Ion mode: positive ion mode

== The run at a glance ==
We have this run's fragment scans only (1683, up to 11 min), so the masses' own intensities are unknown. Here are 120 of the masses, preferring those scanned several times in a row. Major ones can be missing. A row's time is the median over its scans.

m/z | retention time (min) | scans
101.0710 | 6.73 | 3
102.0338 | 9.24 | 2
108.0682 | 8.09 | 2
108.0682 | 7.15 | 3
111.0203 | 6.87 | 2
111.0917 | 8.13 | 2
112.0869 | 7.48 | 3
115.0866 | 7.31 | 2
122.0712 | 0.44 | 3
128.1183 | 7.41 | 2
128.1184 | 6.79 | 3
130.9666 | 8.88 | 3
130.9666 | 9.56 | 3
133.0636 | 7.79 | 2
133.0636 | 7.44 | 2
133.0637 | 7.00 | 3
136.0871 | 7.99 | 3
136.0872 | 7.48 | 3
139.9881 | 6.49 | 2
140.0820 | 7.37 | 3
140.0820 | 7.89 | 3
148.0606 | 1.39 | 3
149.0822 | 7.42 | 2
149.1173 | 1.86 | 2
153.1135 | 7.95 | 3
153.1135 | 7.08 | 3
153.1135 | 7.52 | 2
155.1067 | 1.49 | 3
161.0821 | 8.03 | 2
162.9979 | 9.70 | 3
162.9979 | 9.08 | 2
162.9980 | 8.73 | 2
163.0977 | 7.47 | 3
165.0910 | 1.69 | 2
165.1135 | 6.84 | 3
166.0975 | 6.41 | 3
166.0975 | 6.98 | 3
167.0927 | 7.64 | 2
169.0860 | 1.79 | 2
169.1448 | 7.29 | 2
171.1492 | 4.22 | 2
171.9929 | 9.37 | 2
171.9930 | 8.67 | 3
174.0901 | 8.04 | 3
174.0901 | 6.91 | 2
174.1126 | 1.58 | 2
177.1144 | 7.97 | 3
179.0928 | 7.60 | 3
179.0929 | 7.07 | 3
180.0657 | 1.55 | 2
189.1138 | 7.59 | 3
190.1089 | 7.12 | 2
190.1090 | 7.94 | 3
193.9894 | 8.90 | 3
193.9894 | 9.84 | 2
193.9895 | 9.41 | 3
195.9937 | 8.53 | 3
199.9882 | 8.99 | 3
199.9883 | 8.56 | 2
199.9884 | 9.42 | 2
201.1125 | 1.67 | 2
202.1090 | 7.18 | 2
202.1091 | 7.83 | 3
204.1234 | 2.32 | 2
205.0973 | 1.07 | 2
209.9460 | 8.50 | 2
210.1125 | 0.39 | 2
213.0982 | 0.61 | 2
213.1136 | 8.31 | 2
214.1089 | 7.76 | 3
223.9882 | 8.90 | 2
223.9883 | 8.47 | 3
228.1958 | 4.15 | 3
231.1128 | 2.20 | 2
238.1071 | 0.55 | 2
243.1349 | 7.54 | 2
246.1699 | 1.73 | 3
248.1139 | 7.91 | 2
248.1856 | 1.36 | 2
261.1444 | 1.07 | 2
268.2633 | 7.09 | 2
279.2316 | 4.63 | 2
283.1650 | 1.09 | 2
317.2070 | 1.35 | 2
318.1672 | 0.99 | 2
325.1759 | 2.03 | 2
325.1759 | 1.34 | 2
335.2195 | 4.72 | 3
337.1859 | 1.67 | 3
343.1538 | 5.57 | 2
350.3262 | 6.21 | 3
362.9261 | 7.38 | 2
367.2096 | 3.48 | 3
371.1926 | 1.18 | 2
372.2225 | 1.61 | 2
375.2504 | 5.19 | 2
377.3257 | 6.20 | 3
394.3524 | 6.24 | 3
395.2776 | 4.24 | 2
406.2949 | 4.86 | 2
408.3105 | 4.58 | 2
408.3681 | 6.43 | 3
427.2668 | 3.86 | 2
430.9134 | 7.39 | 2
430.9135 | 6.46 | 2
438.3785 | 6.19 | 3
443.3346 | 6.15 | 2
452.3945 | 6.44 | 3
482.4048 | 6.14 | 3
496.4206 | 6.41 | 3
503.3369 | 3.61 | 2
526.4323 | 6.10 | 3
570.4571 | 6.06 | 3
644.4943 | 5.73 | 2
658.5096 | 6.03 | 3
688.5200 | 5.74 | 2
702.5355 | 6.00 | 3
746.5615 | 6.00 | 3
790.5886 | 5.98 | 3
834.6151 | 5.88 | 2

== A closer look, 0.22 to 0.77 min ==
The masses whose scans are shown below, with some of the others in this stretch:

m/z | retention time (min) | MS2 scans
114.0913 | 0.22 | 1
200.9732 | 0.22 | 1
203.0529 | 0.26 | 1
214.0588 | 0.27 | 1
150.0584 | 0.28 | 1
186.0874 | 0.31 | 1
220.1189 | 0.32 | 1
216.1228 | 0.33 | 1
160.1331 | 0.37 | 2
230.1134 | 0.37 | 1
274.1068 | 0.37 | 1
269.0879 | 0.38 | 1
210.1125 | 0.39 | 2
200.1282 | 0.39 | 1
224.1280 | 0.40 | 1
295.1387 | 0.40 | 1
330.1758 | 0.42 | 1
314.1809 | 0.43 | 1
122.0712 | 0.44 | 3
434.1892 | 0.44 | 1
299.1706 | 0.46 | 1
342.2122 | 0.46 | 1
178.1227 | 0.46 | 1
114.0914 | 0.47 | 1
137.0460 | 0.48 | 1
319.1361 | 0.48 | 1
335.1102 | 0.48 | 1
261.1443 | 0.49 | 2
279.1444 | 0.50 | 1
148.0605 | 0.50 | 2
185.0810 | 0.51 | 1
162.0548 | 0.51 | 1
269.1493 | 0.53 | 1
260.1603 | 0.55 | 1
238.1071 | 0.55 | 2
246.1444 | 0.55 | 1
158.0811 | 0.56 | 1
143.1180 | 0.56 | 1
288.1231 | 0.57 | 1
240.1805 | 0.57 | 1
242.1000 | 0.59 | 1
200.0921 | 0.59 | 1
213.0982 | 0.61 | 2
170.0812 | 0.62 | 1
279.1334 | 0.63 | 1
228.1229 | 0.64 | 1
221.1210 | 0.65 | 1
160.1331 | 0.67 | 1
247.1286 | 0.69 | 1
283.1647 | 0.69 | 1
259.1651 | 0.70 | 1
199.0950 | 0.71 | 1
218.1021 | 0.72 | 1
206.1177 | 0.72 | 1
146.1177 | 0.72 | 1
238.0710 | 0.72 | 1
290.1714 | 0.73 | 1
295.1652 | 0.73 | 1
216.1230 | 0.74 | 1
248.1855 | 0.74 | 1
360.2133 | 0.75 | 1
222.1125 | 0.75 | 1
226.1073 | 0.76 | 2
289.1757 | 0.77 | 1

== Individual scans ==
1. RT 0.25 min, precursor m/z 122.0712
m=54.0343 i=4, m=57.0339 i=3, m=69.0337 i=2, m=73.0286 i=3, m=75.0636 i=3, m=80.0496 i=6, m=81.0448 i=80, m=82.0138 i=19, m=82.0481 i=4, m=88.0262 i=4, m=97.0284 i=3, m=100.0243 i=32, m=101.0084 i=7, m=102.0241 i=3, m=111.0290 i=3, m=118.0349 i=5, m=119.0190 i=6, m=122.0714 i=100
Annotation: Ion formula C6H8N3+; adduct and structure open. This scan alone may not settle the call. Estimated probability 0.98.
Peaks:
  54.0343 = C3H4N+ loss of C3H4N2
  80.0496 = C5H6N+ loss of CH2N2
  81.0448 = C4H5N2+ loss of C2H3N
  122.0714 = C6H8N3+ (precursor)

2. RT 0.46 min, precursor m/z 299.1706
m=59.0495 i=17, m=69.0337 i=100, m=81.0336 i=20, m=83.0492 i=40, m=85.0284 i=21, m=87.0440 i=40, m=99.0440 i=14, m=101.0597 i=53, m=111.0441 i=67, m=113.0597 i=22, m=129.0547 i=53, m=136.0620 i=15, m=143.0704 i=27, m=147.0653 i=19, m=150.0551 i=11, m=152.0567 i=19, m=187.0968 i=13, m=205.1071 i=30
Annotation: Best ion formula, uncertain: C12H27O8+. Estimated probability 0.78.
Peaks:
  59.0495 = C3H7O+
  69.0337 = C4H5O+
  81.0336 = C5H5O+
  83.0492 = C5H7O+
  85.0284 = C4H5O2+
  87.0440 = C4H7O2+
  99.0440 = C5H7O2+
  101.0597 = C5H9O2+
  111.0441 = C6H7O2+
  113.0597 = C6H9O2+
  129.0547 = C6H9O3+
  143.0704 = C7H11O3+
  147.0653 = C6H11O4+
  187.0968 = C9H15O4+
  205.1071 = C9H17O5+

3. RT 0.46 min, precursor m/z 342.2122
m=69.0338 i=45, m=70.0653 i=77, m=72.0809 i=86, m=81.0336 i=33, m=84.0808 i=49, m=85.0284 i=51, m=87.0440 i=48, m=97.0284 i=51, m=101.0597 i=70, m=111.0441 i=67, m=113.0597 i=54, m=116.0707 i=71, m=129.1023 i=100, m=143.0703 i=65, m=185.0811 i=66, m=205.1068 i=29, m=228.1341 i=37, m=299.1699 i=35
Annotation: Best ion formula, uncertain: C14H32NO8+. The call may need more than this one scan. Estimated probability 0.65.
Peaks:
  69.0338 = C4H5O+
  81.0336 = C5H5O+
  85.0284 = C4H5O2+
  87.0440 = C4H7O2+
  97.0284 = C5H5O2+
  101.0597 = C5H9O2+
  111.0441 = C6H7O2+
  113.0597 = C6H9O2+
  143.0703 = C7H11O3+
  185.0811 = C9H13O4+
  299.1699 = C12H27O8+ loss of C2H5N

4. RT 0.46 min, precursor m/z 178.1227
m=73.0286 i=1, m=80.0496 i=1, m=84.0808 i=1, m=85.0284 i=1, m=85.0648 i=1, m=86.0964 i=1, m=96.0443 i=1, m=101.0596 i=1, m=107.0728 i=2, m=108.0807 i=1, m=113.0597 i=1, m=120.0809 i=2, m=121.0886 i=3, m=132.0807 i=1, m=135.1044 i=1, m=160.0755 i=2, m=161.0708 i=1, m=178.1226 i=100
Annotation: Best ion formula, uncertain: C11H16NO+. Estimated probability 0.78.
Peaks:
  80.0496 = C5H6N+ loss of C6H10O
  84.0808 = C5H10N+ loss of C6H6O
  85.0648 = C5H9O+ loss of C6H7N
  86.0964 = C5H12N+ loss of C6H4O
  96.0443 = C5H6NO+ loss of C6H10
  107.0728 = C7H9N+•
  108.0807 = C7H10N+ loss of C4H6O
  120.0809 = C8H10N+ loss of C3H6O
  121.0886 = C8H11N+•
  132.0807 = C9H10N+ loss of C2H6O
  135.1044 = C9H13N+•
  178.1226 = C11H16NO+ (precursor)

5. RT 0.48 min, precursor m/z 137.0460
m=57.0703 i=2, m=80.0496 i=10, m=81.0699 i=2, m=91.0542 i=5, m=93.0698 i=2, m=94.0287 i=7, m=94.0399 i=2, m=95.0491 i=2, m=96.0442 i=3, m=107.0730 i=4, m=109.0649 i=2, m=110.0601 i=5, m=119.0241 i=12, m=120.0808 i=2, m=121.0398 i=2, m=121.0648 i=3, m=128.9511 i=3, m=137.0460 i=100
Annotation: Best ion formula, uncertain: C5H5N4O+. This scan alone may not settle the call.

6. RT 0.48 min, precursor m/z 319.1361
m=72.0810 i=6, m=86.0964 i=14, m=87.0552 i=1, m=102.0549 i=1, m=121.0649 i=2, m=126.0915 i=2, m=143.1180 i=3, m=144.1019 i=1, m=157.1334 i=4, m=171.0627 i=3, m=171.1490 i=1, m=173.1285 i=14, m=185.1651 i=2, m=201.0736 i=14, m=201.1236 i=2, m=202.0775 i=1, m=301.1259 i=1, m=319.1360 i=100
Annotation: Low-mass fragments fit 173.1285 C8H17N2O2+, 171.1490 C9H19N2O+, 157.1334 C8H17N2O+, 144.1019 C7H14NO2+, 143.1180 C7H15N2O+, 126.0915 C7H12NO+, 121.0649 C8H9O+, 102.0549 C4H8NO2+, 87.0552 C3H7N2O+, 86.0964 C5H12N+, 72.0810 C4H10N+.

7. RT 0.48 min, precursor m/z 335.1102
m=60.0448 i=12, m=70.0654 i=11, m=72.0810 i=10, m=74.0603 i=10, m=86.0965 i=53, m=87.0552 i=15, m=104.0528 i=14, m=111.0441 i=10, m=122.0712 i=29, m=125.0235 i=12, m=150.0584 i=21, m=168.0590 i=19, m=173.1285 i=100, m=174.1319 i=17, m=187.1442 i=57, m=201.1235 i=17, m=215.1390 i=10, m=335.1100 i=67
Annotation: Low-mass fragments fit 173.1285 C8H17N2O2+, 125.0235 C6H5O3+, 122.0712 C6H8N3+, 111.0441 C6H7O2+, 87.0552 C3H7N2O+, 86.0965 C5H12N+, 74.0603 C3H8NO+, 72.0810 C4H10N+, 70.0654 C4H8N+, 60.0448 C2H6NO+.

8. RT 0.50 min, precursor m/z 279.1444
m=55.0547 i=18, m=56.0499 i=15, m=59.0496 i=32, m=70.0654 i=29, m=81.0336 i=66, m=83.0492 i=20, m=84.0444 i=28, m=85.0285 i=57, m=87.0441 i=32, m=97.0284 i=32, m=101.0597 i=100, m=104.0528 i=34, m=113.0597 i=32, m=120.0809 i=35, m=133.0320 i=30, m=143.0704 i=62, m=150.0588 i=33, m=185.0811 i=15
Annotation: Low-mass fragments fit 143.0704 C7H11O3+, 120.0809 C8H10N+, 113.0597 C6H9O2+, 101.0597 C5H9O2+, 87.0441 C4H7O2+, 85.0285 C4H5O2+, 84.0444 C4H6NO+, 83.0492 C5H7O+, 70.0654 C4H8N+, 59.0496 C3H7O+, 56.0499 C3H6N+, 55.0547 C4H7+.

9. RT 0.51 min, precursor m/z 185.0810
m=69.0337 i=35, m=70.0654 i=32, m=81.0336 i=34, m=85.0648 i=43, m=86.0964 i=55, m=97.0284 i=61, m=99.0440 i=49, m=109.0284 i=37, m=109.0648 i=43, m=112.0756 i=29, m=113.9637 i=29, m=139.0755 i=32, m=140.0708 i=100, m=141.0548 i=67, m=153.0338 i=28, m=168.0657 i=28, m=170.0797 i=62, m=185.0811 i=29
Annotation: Neutral losses: CH2O2 to 139.0755. Low-mass fragments fit 141.0548 C7H9O3+, 140.0708 C7H10NO2+, 139.0755 C8H11O2+, 112.0756 C6H10NO+, 109.0648 C7H9O+, 109.0284 C6H5O2+, 99.0440 C5H7O2+, 97.0284 C5H5O2+, 85.0648 C5H9O+, 81.0336 C5H5O+, 69.0337 C4H5O+.

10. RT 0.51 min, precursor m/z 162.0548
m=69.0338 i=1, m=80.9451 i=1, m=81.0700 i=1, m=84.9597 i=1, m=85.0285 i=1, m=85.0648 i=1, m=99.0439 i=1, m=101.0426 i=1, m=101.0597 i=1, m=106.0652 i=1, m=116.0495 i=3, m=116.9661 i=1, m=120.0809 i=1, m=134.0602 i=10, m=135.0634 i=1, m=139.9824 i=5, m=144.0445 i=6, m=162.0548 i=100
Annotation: Ion C9H8NO2+, likely [M+H]+ of C9H7NO2; structure open. Estimated probability 0.75.
Peaks:
  69.0338 = C4H5O+ loss of C5H3NO
  85.0285 = C4H5O2+ loss of C5H3N
  106.0652 = C7H8N+ loss of C2O2
  116.0495 = C8H6N+ loss of CH2O2
  134.0602 = C8H8NO+ loss of CO
  144.0445 = C9H6NO+ loss of H2O
  162.0548 = C9H8NO2+ (precursor)
Ranked candidates for C9H7NO2 [M+H]+:
  3-hydroxy-1H-quinolin-2-one, O=c1[nH]c2ccccc2cc1O 0.08
  5-Methylisatin, Cc1ccc2c(c1)C(=O)C(=O)N2 0.03
  none of these 0.89

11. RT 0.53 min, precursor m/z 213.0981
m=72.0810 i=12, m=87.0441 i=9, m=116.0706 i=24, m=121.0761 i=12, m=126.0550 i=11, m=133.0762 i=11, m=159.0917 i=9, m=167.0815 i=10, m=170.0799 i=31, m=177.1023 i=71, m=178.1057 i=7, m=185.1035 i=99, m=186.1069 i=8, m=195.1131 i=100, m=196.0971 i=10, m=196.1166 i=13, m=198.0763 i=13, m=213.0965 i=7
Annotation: Best ion formula, uncertain: C8H13N4O3+.

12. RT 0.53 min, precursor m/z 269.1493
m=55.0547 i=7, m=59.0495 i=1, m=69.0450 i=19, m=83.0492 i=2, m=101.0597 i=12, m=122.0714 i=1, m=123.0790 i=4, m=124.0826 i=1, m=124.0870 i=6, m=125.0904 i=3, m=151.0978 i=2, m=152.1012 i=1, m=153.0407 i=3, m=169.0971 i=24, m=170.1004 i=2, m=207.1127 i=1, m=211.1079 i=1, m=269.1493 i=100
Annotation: Best ion formula, uncertain: C13H21N2O4+. Estimated probability 0.69.
Peaks:
  55.0547 = C4H7+
  59.0495 = C3H7O+
  69.0450 = C3H5N2+
  83.0492 = C5H7O+
  101.0597 = C5H9O2+
  169.0971 = C8H13N2O2+
  269.1493 = C13H21N2O4+ (precursor)
Ranked candidates for C13H21N2O4 [M]+:
  O=C(O)CCCCn1cc[n+](CCCCC(=O)O)c1 (in silico) 0.17
  none of these 0.83

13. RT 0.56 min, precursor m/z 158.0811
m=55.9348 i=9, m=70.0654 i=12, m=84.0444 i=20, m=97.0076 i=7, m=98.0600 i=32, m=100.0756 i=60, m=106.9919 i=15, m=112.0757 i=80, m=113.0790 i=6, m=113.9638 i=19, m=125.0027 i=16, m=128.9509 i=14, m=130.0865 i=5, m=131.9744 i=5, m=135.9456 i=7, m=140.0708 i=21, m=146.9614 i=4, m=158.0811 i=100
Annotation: Ion C7H12NO3+, likely [M+H]+ of C7H11NO3; structure open. Estimated probability 0.80.
Peaks:
  70.0654 = C4H8N+ loss of C3H4O3
  84.0444 = C4H6NO+ loss of C3H6O2
  98.0600 = C5H8NO+ loss of C2H4O2
  100.0756 = C5H10NO+ loss of C2H2O2
  112.0757 = C6H10NO+ loss of CH2O2
  130.0865 = C6H12NO2+ loss of CO
  140.0708 = C7H10NO2+ loss of H2O
  158.0811 = C7H12NO3+ (precursor)
Ranked candidates for C7H11NO3 [M+H]+:
  N-acetylproline, CC(=O)N1CCCC1C(=O)O 0.14
  none of these 0.86

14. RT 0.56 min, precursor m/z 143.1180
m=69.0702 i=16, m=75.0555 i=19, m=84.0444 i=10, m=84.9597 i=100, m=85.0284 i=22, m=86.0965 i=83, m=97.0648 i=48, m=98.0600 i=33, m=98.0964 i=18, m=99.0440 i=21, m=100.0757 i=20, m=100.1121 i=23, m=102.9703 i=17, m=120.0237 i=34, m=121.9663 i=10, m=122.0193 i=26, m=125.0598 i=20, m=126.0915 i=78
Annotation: Best ion formula, uncertain: C7H15N2O+. Estimated probability 0.81.
Peaks:
  69.0702 = C5H9+ loss of C2H6N2O
  75.0555 = C2H7N2O+ loss of C5H8
  84.0444 = C4H6NO+ loss of C3H9N
  86.0965 = C5H12N+ loss of C2H3NO
  97.0648 = C6H9O+ loss of CH6N2
  98.0600 = C5H8NO+ loss of C2H7N
  98.0964 = C6H12N+ loss of CH3NO
  100.0757 = C5H10NO+ loss of C2H5N
  100.1121 = C6H14N+ loss of HNCO
  126.0915 = C7H12NO+ loss of NH3

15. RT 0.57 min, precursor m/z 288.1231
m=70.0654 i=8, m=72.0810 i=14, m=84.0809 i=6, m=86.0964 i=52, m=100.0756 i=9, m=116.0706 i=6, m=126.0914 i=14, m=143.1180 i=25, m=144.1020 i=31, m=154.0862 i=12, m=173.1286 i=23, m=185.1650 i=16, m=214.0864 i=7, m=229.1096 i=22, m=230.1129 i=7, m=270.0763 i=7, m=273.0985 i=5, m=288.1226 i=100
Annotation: Best ion formula, uncertain: C16H18NO4+. Estimated probability 0.59.
Peaks:
  70.0654 = C4H8N+
  72.0810 = C4H10N+
  84.0809 = C5H10N+
  86.0964 = C5H12N+
  100.0756 = C5H10NO+
  116.0706 = C5H10NO2+
  126.0914 = C7H12NO+
  154.0862 = C8H12NO2+
  214.0864 = C13H12NO2+ loss of C3H6O2
  229.1096 = C14H15NO2+•
  288.1226 = C16H18NO4+ (precursor)

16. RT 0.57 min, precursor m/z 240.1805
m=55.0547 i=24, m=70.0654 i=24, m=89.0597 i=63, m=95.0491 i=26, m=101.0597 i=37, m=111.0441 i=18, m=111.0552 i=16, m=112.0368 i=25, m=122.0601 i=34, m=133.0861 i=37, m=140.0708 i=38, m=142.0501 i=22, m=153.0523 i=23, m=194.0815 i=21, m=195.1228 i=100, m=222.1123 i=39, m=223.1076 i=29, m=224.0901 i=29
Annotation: Ion formula C10H26NO5+; adduct and structure open. This scan alone may not settle the call.

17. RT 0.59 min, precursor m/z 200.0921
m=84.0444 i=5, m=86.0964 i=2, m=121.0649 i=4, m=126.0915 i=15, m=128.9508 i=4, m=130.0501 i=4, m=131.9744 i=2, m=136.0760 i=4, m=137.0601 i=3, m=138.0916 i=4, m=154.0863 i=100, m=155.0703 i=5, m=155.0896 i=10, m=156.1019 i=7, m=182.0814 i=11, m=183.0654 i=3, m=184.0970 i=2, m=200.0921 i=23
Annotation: Best ion formula, uncertain: C9H14NO4+. Estimated probability 0.89.
Peaks:
  84.0444 = C4H6NO+
  121.0649 = C8H9O+ loss of CH5NO3
  126.0915 = C7H12NO+ loss of C2H2O3
  130.0501 = C5H8NO3+ loss of C4H6O
  154.0863 = C8H12NO2+ loss of CH2O2
  155.0703 = C8H11O3+ loss of CH3NO
  156.1019 = C8H14NO2+ loss of CO2
  182.0814 = C9H12NO3+ loss of H2O
  200.0921 = C9H14NO4+ (precursor)

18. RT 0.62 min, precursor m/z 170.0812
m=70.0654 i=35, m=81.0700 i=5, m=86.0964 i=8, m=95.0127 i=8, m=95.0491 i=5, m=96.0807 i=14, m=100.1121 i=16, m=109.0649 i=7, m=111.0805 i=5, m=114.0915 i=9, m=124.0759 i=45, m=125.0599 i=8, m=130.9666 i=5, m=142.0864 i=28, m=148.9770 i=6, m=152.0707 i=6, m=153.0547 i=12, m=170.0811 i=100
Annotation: Ion formula C8H12NO3+; adduct and structure open. Estimated probability 0.99.
Peaks:
  70.0654 = C4H8N+
  81.0700 = C6H9+ loss of C2H3NO3
  86.0964 = C5H12N+ loss of C3O3
  95.0127 = C5H3O2+ loss of C3H9NO
  95.0491 = C6H7O+ loss of C2H5NO2
  96.0807 = C6H10N+ loss of C2H2O3
  109.0649 = C7H9O+ loss of CH3NO2
  111.0805 = C7H11O+ loss of CHNO2
  114.0915 = C6H12NO+ loss of C2O2
  124.0759 = C7H10NO+ loss of CH2O2
  125.0599 = C7H9O2+ loss of CH3NO
  142.0864 = C7H12NO2+ loss of CO
  152.0707 = C8H10NO2+ loss of H2O
  153.0547 = C8H9O3+ loss of NH3
  170.0811 = C8H12NO3+ (precursor)

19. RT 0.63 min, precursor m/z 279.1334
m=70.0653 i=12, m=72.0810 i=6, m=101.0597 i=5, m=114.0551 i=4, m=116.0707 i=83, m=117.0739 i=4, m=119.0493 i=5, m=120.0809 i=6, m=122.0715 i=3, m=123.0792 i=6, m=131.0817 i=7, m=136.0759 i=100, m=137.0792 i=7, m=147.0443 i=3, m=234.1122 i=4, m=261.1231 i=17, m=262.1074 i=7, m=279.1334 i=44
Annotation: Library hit: tyrosyl-proline; C14H18N2O4; [M+H]+; NC(Cc1ccc(O)cc1)C(=O)N1CCCC1C(=O)O. Class: Carboxylic acids and derivatives.
Peaks:
  70.0653 = C4H8N+ pyrrolinium (proline/pyrrolidine immonium)
  72.0810 = C4H10N+
  114.0551 = C5H8NO2+ (*N1CCCC1C(=O)O)
  116.0707 = C5H10NO2+ (*N1CCCC1C(=O)O)
  119.0493 = C8H7O+
  120.0809 = C8H10N+ phenylalanine immonium
  136.0759 = C8H10NO+ tyrosine immonium
  147.0443 = C9H7O2+
  234.1122 = C13H16NO3+ loss of CH3NO
  262.1074 = C14H16NO4+ loss of NH3
  279.1334 = C14H19N2O4+ (precursor)

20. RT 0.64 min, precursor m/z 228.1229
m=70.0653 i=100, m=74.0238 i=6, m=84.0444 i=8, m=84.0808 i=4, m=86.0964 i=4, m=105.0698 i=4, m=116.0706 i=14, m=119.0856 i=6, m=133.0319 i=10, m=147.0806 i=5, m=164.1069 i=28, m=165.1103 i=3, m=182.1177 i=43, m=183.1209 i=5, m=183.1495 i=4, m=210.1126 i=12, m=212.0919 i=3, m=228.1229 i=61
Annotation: Ion C11H18NO4+, likely [M+H]+ of C11H17NO4; structure open. Estimated probability 0.96. Class: Carboxylic acids and derivatives.
Peaks:
  70.0653 = C4H8N+
  74.0238 = C2H4NO2+
  84.0444 = C4H6NO+
  116.0706 = C5H10NO2+
  119.0856 = C9H11+
  147.0806 = C10H11O+
  164.1069 = C10H14NO+ loss of CH2O2 + H2O
  182.1177 = C10H16NO2+ loss of CH2O2
  210.1126 = C11H16NO3+ loss of H2O
  228.1229 = C11H18NO4+ (precursor)

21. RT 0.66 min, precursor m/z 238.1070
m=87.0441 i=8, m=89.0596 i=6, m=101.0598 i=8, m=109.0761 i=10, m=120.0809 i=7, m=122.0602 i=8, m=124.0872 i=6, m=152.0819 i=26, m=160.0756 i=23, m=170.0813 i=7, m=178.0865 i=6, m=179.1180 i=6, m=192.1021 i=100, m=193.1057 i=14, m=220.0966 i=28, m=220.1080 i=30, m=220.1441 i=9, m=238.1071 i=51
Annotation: Ion formula C12H16NO4+; adduct and structure open. Estimated probability 0.94.
Peaks:
  87.0441 = C4H7O2+
  89.0596 = C4H9O2+
  101.0598 = C5H9O2+
  120.0809 = C8H10N+
  122.0602 = C7H8NO+
  160.0756 = C10H10NO+ loss of C2H6O3
  170.0813 = C8H12NO3+ loss of C4H4O
  178.0865 = C10H12NO2+ loss of C2H4O2
  192.1021 = C11H14NO2+ loss of CH2O2
  220.0966 = C12H14NO3+ loss of H2O
  238.1071 = C12H16NO4+ (precursor)

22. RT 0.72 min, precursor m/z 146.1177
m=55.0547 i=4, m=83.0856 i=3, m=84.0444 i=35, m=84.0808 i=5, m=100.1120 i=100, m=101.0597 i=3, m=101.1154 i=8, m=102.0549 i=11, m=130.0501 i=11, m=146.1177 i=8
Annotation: Ion formula C7H16NO2+; adduct and structure open. Estimated probability 1.00. Class: Carboxylic acids and derivatives.
Peaks:
  55.0547 = C4H7+ loss of C3H9NO2
  84.0444 = C4H6NO+
  84.0808 = C5H10N+ loss of C2H6O2
  100.1120 = C6H14N+ loss of CH2O2
  102.0549 = C4H8NO2+ loss of C3H8
  146.1177 = C7H16NO2+ (precursor)

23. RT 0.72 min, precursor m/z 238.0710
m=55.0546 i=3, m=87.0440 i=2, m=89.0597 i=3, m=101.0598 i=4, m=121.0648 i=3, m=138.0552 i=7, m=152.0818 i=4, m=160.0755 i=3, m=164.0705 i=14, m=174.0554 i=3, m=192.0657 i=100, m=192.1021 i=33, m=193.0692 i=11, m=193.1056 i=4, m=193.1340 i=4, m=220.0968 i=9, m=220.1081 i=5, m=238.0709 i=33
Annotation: Ion C11H12NO5+, likely [M+H]+ of C11H11NO5; structure open. Estimated probability 0.93.
Peaks:
  138.0552 = C7H8NO2+
  164.0705 = C9H10NO2+ loss of C2H2O3
  192.0657 = C10H10NO3+ loss of CH2O2
  238.0709 = C11H12NO5+ (precursor)

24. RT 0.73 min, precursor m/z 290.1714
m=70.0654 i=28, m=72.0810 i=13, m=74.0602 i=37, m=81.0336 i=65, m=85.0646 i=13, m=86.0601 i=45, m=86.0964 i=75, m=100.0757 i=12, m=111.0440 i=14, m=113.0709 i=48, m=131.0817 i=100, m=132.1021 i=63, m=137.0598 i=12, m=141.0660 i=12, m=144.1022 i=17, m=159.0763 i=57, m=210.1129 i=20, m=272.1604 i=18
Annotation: Ion C12H24N3O5+, likely [M+H]+ of C12H23N3O5; structure open. Estimated probability 0.97.
Peaks:
  70.0654 = C4H8N+
  72.0810 = C4H10N+
  74.0602 = C3H8NO+
  81.0336 = C5H5O+
  85.0646 = C5H9O+
  86.0601 = C4H8NO+
  86.0964 = C5H12N+
  100.0757 = C5H10NO+
  111.0440 = C6H7O2+
  113.0709 = C5H9N2O+
  131.0817 = C5H11N2O2+
  132.1021 = C6H14NO2+
  137.0598 = C8H9O2+
  141.0660 = C6H9N2O2+
  144.1022 = C7H14NO2+
  159.0763 = C6H11N2O3+
  210.1129 = C11H16NO3+
  272.1604 = C12H22N3O4+ loss of H2O

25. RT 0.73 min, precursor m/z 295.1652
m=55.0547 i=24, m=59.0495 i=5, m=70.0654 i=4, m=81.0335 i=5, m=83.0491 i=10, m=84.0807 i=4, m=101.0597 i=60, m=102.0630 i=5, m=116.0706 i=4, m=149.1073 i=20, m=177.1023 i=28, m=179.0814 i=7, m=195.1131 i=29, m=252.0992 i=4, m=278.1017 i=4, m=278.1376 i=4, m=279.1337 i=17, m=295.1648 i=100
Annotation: Ion formula C15H23N2O4+; adduct and structure open. Estimated probability 0.95.
Peaks:
  55.0547 = C4H7+
  59.0495 = C3H7O+
  70.0654 = C4H8N+
  81.0335 = C5H5O+
  83.0491 = C5H7O+
  84.0807 = C5H10N+
  101.0597 = C5H9O2+
  116.0706 = C5H10NO2+
  149.1073 = C9H13N2+
  177.1023 = C10H13N2O+
  179.0814 = C9H11N2O2+
  195.1131 = C10H15N2O2+
  279.1337 = C14H19N2O4+ loss of CH4
  295.1648 = C15H23N2O4+ (precursor)

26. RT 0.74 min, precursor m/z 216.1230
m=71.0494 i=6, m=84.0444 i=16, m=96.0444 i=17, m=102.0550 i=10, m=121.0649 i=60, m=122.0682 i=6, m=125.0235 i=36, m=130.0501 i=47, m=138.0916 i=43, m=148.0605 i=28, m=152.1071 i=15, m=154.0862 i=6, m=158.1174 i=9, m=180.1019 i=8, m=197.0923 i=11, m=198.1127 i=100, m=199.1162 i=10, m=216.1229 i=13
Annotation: Ion C10H18NO4+, likely [M+H]+ of C10H17NO4; structure open. Estimated probability 0.93.
Peaks:
  71.0494 = C4H7O+
  84.0444 = C4H6NO+
  96.0444 = C5H6NO+
  102.0550 = C4H8NO2+
  121.0649 = C8H9O+
  130.0501 = C5H8NO3+ loss of C5H10O
  138.0916 = C8H12NO+ loss of C2H6O3
  148.0605 = C5H10NO4+ loss of C5H8
  152.1071 = C9H14NO+ loss of CH2O2 + H2O
  154.0862 = C8H12NO2+ loss of C2H6O2
  158.1174 = C8H16NO2+ loss of C2H2O2
  180.1019 = C10H14NO2+ loss of 2 H2O
  198.1127 = C10H16NO3+ loss of H2O
  216.1229 = C10H18NO4+ (precursor)

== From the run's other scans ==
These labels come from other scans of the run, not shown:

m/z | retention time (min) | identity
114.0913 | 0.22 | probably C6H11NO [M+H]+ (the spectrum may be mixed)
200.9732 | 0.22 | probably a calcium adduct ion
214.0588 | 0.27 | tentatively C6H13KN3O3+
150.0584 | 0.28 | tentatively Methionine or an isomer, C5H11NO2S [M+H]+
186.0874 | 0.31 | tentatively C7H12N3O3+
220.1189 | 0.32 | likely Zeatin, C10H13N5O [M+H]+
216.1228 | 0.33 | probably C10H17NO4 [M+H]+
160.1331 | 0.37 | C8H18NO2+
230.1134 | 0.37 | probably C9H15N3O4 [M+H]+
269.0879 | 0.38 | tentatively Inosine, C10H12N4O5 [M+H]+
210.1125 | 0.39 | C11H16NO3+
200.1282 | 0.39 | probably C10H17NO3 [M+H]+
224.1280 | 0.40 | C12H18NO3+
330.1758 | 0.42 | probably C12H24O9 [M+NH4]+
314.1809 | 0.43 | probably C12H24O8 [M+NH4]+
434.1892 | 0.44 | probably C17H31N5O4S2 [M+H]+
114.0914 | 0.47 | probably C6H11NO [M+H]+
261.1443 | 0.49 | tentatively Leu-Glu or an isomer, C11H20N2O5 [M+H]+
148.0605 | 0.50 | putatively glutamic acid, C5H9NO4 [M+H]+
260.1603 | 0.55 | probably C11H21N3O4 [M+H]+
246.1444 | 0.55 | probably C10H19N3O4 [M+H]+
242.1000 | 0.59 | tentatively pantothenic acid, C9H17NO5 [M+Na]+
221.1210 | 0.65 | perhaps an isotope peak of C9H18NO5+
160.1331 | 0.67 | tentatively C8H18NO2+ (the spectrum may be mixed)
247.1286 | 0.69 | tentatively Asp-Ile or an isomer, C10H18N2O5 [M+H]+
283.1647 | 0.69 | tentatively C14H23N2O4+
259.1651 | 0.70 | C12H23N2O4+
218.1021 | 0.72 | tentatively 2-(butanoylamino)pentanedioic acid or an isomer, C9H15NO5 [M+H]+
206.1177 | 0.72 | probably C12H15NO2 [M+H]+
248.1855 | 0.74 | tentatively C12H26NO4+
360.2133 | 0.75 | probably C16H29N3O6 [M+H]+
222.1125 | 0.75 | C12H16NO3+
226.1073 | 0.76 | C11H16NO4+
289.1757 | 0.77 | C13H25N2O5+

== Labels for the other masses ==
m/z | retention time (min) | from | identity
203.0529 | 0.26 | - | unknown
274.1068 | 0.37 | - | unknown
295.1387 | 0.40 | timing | probably [M+H-H2O]+ of the molecule that gives 330.1758 (C12H24O9)
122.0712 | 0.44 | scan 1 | probably C6H8N3+
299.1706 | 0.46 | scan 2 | tentatively C12H27O8+
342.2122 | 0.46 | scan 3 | tentatively C14H32NO8+
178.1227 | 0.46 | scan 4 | tentatively C11H16NO+
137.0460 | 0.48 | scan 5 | tentatively C5H5N4O+
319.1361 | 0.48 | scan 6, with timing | probably [M+Na]+ of the molecule that gives 314.1809 (C12H24O8)
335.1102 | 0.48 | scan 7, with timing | probably [M+K]+ of the molecule that gives 314.1809 (C12H24O8)
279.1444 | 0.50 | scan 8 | unknown
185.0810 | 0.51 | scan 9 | unknown
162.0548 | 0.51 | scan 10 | probably C9H7NO2 [M+H]+
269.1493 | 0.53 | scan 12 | tentatively C13H21N2O4+
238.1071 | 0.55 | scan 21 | C12H16NO4+
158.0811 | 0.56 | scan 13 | probably C7H11NO3 [M+H]+
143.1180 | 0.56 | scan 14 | tentatively C7H15N2O+
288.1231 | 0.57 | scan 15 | tentatively C16H18NO4+
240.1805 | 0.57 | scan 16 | probably C10H26NO5+
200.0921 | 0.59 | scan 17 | tentatively C9H14NO4+
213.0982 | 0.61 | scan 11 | tentatively C8H13N4O3+
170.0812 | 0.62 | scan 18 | C8H12NO3+
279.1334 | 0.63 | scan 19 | putatively tyrosyl-proline, C14H18N2O4 [M+H]+
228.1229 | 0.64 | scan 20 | probably C11H17NO4 [M+H]+
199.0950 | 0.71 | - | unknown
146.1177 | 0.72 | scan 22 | C7H16NO2+
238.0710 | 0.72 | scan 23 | probably C11H11NO5 [M+H]+
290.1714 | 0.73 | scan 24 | probably C12H23N3O5 [M+H]+
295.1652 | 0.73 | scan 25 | C15H23N2O4+
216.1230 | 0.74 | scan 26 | probably C10H17NO4 [M+H]+

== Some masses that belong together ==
- At 0.42 min, 2 masses probably come from one molecule, C12H24O9: 330.1758 [M+NH4]+ and 295.1387 [M+H-H2O]+.
- At 0.43 min, 3 masses probably come from one molecule, C12H24O8: 314.1809 [M+NH4]+, 319.1361 [M+Na]+ and 335.1102 [M+K]+.